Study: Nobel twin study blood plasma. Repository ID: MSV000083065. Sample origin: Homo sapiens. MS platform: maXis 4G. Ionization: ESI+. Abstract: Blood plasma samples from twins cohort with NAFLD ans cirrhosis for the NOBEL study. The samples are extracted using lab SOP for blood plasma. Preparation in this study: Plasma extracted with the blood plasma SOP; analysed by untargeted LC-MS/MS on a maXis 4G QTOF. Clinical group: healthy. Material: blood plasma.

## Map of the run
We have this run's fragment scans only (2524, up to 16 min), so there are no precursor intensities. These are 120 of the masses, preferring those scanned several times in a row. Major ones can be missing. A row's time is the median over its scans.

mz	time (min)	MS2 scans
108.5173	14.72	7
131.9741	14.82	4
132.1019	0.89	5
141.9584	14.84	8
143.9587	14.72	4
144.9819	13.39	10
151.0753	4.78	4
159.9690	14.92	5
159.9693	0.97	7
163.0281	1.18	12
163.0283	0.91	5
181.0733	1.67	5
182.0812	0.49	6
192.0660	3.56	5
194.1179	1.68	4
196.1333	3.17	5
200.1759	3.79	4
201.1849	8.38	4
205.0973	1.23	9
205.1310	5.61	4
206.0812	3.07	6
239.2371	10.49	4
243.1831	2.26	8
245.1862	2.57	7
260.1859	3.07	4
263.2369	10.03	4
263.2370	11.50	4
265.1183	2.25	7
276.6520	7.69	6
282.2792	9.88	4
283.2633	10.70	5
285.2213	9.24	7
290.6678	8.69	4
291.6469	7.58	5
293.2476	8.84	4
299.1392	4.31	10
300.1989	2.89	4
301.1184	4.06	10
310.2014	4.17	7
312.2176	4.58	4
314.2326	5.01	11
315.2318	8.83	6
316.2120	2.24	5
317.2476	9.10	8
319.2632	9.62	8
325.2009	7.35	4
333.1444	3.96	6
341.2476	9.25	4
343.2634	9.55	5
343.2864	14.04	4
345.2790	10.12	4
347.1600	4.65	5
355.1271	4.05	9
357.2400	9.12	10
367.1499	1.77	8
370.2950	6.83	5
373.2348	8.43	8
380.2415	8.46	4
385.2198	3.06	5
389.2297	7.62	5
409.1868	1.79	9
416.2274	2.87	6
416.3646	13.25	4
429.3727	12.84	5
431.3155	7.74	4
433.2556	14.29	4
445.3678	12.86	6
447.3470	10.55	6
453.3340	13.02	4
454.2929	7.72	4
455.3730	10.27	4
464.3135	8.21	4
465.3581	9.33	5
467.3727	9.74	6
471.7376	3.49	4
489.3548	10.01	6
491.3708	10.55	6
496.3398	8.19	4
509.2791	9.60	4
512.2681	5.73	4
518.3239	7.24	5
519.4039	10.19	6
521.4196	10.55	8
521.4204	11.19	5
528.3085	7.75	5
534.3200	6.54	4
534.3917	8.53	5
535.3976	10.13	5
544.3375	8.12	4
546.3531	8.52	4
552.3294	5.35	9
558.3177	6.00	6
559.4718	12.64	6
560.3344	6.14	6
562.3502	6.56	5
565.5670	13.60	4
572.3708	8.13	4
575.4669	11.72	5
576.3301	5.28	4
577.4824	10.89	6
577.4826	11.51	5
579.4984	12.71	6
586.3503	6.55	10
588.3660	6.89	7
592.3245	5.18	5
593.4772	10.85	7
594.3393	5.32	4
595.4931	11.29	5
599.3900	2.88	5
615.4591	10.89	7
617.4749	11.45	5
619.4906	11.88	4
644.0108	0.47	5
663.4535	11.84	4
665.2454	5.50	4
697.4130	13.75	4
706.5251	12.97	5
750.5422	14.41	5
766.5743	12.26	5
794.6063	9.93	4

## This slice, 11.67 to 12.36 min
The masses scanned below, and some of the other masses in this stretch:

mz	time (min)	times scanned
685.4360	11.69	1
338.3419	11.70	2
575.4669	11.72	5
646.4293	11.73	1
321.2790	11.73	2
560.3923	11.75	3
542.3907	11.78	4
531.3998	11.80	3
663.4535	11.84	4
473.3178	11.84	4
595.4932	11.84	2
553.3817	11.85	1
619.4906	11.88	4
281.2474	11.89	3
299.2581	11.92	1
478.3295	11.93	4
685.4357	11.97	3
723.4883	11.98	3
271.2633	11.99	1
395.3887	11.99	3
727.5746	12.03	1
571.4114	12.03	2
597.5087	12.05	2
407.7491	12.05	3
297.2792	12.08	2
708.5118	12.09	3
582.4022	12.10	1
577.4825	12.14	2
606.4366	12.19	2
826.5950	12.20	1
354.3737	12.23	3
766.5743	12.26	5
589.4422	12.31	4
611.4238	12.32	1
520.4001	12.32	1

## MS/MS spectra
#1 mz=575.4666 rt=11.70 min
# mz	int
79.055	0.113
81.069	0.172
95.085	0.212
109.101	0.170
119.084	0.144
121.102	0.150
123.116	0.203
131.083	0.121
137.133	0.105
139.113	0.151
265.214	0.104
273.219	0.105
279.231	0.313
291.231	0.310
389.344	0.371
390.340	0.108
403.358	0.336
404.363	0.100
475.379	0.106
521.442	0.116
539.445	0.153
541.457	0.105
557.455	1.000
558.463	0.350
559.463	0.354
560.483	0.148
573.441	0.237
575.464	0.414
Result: Tentative composition C36H63O5+.
Peaks:
575.464 C36H63O5+ precursor
558.463 C36H62O4+•
557.455 C36H61O4+ (H2O lost)
539.445 C36H59O3+ (2 H2O lost)
475.379 C30H51O4+
403.358 C27H47O2+
291.231 C19H31O2+
279.231 C18H31O2+
139.113 C9H15O+
137.133 C10H17+
123.116 C9H15+
121.102 C9H13+
109.101 C8H13+
95.085 C7H11+
81.069 C6H9+
79.055 C6H7+

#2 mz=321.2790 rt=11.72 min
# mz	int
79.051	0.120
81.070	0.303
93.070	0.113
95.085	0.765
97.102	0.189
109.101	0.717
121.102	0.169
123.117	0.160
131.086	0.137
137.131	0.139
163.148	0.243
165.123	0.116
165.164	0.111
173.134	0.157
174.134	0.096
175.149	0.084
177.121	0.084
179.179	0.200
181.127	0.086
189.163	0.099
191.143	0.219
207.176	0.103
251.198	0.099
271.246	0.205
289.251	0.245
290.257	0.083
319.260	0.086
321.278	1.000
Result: Ion C21H37O2+, likely [M+H]+ of C21H36O2; structure open. Class: Fatty Acyls.
Peaks:
321.278 C21H37O2+ precursor
191.143 C13H19O+
189.163 C14H21+
179.179 C13H23+
165.164 C12H21+
163.148 C12H19+
131.086 C10H11+
123.117 C9H15+
121.102 C9H13+
109.101 C8H13+
97.102 C7H13+
95.085 C7H11+
93.070 C7H9+
81.070 C6H9+

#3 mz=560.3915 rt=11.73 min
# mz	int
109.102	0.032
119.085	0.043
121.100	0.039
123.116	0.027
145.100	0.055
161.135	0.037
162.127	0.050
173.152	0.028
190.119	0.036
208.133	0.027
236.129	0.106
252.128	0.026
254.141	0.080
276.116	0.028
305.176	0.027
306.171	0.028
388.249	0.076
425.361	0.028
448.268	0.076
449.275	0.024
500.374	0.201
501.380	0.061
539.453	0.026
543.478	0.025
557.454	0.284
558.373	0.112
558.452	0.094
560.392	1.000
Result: Tentative composition C31H55NNaO6+.

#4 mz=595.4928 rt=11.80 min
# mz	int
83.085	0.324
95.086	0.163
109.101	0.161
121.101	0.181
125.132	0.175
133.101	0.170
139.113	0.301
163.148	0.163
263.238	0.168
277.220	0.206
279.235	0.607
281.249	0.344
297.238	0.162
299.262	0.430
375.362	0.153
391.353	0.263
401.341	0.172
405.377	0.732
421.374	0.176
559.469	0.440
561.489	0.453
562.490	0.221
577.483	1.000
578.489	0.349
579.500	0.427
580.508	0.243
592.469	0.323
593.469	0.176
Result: Tentative composition C36H67O6+. A better scan would help confirm this.

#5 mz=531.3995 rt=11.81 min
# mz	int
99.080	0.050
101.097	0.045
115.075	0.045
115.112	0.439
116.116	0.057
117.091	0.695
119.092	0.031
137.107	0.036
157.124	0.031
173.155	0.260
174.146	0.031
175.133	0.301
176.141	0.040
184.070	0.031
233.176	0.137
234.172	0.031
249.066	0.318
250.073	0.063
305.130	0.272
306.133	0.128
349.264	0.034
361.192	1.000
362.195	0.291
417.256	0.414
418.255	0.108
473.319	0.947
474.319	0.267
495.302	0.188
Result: Fragments with one fitting formula: 117.091 C6H13O2+, 115.112 C7H15O+.

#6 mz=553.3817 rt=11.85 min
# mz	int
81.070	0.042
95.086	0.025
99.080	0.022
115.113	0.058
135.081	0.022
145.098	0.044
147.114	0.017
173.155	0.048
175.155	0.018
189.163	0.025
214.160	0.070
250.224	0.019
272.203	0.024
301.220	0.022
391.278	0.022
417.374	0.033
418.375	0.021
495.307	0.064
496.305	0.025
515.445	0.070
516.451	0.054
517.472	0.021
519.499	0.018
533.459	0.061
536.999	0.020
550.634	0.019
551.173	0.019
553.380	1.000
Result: Fragments with one fitting formula: 95.086 C7H11+, 81.070 C6H9+.

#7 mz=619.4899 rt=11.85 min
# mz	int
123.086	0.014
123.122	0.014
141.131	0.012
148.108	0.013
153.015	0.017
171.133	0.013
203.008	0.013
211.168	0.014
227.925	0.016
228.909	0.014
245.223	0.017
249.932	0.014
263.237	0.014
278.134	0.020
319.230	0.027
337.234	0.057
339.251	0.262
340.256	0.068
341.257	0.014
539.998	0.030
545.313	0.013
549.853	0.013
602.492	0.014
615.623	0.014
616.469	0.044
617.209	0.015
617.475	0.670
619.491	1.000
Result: Tentative composition C36H68NaO6+. A better scan would help confirm this.

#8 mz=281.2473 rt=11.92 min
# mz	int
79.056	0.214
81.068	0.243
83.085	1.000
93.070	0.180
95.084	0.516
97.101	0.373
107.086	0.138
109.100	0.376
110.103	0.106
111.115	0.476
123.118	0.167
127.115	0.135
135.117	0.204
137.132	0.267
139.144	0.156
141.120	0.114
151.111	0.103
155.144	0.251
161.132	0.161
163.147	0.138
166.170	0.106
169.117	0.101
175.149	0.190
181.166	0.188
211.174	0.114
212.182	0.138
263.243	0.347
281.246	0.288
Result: Ion formula C18H33O2+; adduct and structure open. A better scan would help confirm this.

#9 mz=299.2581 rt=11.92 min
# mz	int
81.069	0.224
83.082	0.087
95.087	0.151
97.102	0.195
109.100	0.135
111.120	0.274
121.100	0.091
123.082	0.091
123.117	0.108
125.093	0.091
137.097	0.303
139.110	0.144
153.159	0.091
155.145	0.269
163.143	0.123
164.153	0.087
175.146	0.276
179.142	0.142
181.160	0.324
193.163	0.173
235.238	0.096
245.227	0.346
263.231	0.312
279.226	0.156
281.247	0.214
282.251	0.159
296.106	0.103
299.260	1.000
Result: Mass differences fit H2O to 281.247, 3 H2O to 245.227. Fragments with one fitting formula: 123.117 C9H15+.

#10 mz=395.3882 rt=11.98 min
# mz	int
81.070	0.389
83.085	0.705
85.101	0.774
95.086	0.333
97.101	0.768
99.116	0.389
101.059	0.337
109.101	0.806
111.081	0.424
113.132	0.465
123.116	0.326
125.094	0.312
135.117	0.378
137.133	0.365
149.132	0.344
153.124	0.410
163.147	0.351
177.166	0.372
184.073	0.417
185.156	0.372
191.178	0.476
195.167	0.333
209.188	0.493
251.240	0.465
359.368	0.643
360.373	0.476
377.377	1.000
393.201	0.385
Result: Mass differences fit H2O to 377.377, 2 H2O to 359.368. Formula candidates: C26H51O2+ 0.94. Top candidate: [M+H]+ of C26H50O2. Under C26H51O2+: peaks explained: 377.377 C26H49O+, 359.368 C26H47+, 163.147 C12H19+, 149.132 C11H17+, 135.117 C10H15+, 123.116 C9H15+, 113.132 C8H17+, 111.081 C7H11O+, 109.101 C8H13+, 101.059 C5H9O2+, 99.116 C7H15+, 97.101 C7H13+, 95.086 C7H11+, 85.101 C6H13+, 83.085 C6H11+, 81.070 C6H9+.

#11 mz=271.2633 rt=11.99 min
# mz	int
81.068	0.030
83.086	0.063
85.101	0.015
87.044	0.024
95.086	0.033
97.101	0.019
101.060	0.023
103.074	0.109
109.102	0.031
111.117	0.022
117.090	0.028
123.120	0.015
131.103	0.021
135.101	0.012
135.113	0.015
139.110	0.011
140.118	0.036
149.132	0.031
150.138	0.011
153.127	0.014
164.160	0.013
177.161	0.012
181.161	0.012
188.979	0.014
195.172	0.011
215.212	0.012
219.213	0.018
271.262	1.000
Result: Ion formula C17H35O2+; adduct and structure open.

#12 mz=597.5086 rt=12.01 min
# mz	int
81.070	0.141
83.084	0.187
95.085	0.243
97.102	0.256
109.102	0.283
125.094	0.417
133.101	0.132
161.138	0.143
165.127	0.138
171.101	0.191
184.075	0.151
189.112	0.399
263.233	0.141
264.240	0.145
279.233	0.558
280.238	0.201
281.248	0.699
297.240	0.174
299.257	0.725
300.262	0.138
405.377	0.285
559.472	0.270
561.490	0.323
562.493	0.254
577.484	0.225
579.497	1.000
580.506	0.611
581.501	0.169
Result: Tentative composition C36H69O6+.

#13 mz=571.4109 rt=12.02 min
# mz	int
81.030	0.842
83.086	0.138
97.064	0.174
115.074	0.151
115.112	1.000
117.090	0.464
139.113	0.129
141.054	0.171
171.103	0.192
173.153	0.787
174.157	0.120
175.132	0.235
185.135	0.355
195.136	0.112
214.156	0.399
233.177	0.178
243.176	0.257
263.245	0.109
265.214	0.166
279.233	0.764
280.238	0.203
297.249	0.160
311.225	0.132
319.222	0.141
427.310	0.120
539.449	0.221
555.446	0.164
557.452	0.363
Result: Fragments with one fitting formula: 173.153 C10H21O2+, 115.112 C7H15O+, 83.086 C6H11+.

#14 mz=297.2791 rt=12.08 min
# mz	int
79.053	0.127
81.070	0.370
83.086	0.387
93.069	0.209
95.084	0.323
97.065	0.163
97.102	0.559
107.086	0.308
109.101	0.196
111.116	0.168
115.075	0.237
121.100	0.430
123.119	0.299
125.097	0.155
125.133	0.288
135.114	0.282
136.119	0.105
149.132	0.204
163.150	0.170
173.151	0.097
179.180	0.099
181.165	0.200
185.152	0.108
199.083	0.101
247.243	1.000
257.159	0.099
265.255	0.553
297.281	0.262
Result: Ion formula C19H37O2+; adduct and structure open. A better scan would help confirm this.

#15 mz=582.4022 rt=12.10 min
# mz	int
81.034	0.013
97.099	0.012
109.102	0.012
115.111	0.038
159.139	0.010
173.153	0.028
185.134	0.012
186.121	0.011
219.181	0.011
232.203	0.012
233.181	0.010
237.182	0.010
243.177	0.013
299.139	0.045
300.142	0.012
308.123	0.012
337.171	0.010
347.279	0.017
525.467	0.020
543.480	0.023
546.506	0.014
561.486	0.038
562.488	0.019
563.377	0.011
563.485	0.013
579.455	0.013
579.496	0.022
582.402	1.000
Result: Fragments with one fitting formula: 173.153 C10H21O2+, 81.034 C5H5O+.

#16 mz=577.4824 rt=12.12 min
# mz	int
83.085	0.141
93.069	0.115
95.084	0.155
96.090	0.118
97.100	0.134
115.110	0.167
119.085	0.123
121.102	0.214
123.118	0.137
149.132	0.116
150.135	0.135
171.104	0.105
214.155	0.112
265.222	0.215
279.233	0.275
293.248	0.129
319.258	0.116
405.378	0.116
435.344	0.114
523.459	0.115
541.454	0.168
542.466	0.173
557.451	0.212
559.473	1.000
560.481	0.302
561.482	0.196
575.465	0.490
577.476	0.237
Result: Ion formula C36H65O5+; adduct and structure open.

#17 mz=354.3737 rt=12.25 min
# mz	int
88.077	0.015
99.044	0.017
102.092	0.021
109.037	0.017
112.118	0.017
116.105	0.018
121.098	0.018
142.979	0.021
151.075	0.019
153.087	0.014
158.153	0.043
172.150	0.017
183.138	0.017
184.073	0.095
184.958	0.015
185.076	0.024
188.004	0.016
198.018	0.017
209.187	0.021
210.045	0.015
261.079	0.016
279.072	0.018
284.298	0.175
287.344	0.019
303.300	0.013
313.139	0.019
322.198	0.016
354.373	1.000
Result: Fragments with one fitting formula: 121.098 C4H13N2O2+, 99.044 C5H7O2+.

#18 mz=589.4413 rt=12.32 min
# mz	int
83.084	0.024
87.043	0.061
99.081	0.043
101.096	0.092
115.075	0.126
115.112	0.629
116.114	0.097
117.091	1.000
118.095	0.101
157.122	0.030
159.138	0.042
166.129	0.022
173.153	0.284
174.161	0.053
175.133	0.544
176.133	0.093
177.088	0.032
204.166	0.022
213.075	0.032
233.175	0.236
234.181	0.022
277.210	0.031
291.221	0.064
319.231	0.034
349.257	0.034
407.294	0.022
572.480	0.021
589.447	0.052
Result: Fragments with one fitting formula: 173.153 C10H21O2+, 117.091 C6H13O2+, 115.112 C7H15O+, 115.075 C6H11O2+, 101.096 C6H13O+. Formula candidates: C31H61N2O8+ 0.31.

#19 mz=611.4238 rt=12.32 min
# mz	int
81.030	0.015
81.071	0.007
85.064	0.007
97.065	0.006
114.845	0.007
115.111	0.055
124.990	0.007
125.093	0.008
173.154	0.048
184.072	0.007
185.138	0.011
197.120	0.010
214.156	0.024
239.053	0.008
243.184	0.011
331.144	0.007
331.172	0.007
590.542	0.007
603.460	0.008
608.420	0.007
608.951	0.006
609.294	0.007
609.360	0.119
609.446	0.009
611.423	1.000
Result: Fragments with one fitting formula: 173.154 C10H21O2+, 115.111 C7H15O+, 97.065 C6H9O+.

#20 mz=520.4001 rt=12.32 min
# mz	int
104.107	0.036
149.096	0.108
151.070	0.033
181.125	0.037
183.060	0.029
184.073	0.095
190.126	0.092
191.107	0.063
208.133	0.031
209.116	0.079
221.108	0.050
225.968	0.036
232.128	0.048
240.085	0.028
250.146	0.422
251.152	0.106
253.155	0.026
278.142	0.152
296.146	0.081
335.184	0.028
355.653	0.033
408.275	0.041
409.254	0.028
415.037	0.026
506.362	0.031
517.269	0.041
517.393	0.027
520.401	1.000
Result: Fragments with one fitting formula: 149.096 C10H13O+, 104.107 C5H14NO+.

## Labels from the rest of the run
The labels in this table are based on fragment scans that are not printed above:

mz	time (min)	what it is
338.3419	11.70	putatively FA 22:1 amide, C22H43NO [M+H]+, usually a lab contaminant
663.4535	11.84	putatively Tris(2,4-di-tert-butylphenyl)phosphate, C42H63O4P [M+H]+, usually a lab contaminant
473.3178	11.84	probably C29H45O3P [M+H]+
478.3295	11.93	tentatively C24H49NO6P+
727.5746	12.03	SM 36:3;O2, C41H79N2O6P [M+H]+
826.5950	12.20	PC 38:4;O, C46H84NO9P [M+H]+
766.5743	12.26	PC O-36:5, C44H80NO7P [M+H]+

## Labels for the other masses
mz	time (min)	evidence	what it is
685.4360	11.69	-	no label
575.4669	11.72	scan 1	tentatively C36H63O5+
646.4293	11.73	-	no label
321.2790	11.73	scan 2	probably C21H36O2 [M+H]+
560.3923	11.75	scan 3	tentatively C31H55NNaO6+
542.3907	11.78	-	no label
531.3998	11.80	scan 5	no label
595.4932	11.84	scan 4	tentatively C36H67O6+
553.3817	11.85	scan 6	no label
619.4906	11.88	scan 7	tentatively C36H68NaO6+
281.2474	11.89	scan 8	probably C18H33O2+
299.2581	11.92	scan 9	no label
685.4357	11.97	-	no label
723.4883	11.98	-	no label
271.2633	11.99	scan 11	probably C17H35O2+
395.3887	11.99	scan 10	no label
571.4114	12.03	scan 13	no label
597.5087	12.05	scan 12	tentatively C36H69O6+
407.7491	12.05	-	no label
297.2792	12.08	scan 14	probably C19H37O2+
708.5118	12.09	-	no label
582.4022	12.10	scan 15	no label
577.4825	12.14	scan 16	probably C36H65O5+
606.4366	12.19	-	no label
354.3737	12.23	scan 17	no label
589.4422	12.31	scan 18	no label
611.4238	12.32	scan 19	no label
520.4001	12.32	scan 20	no label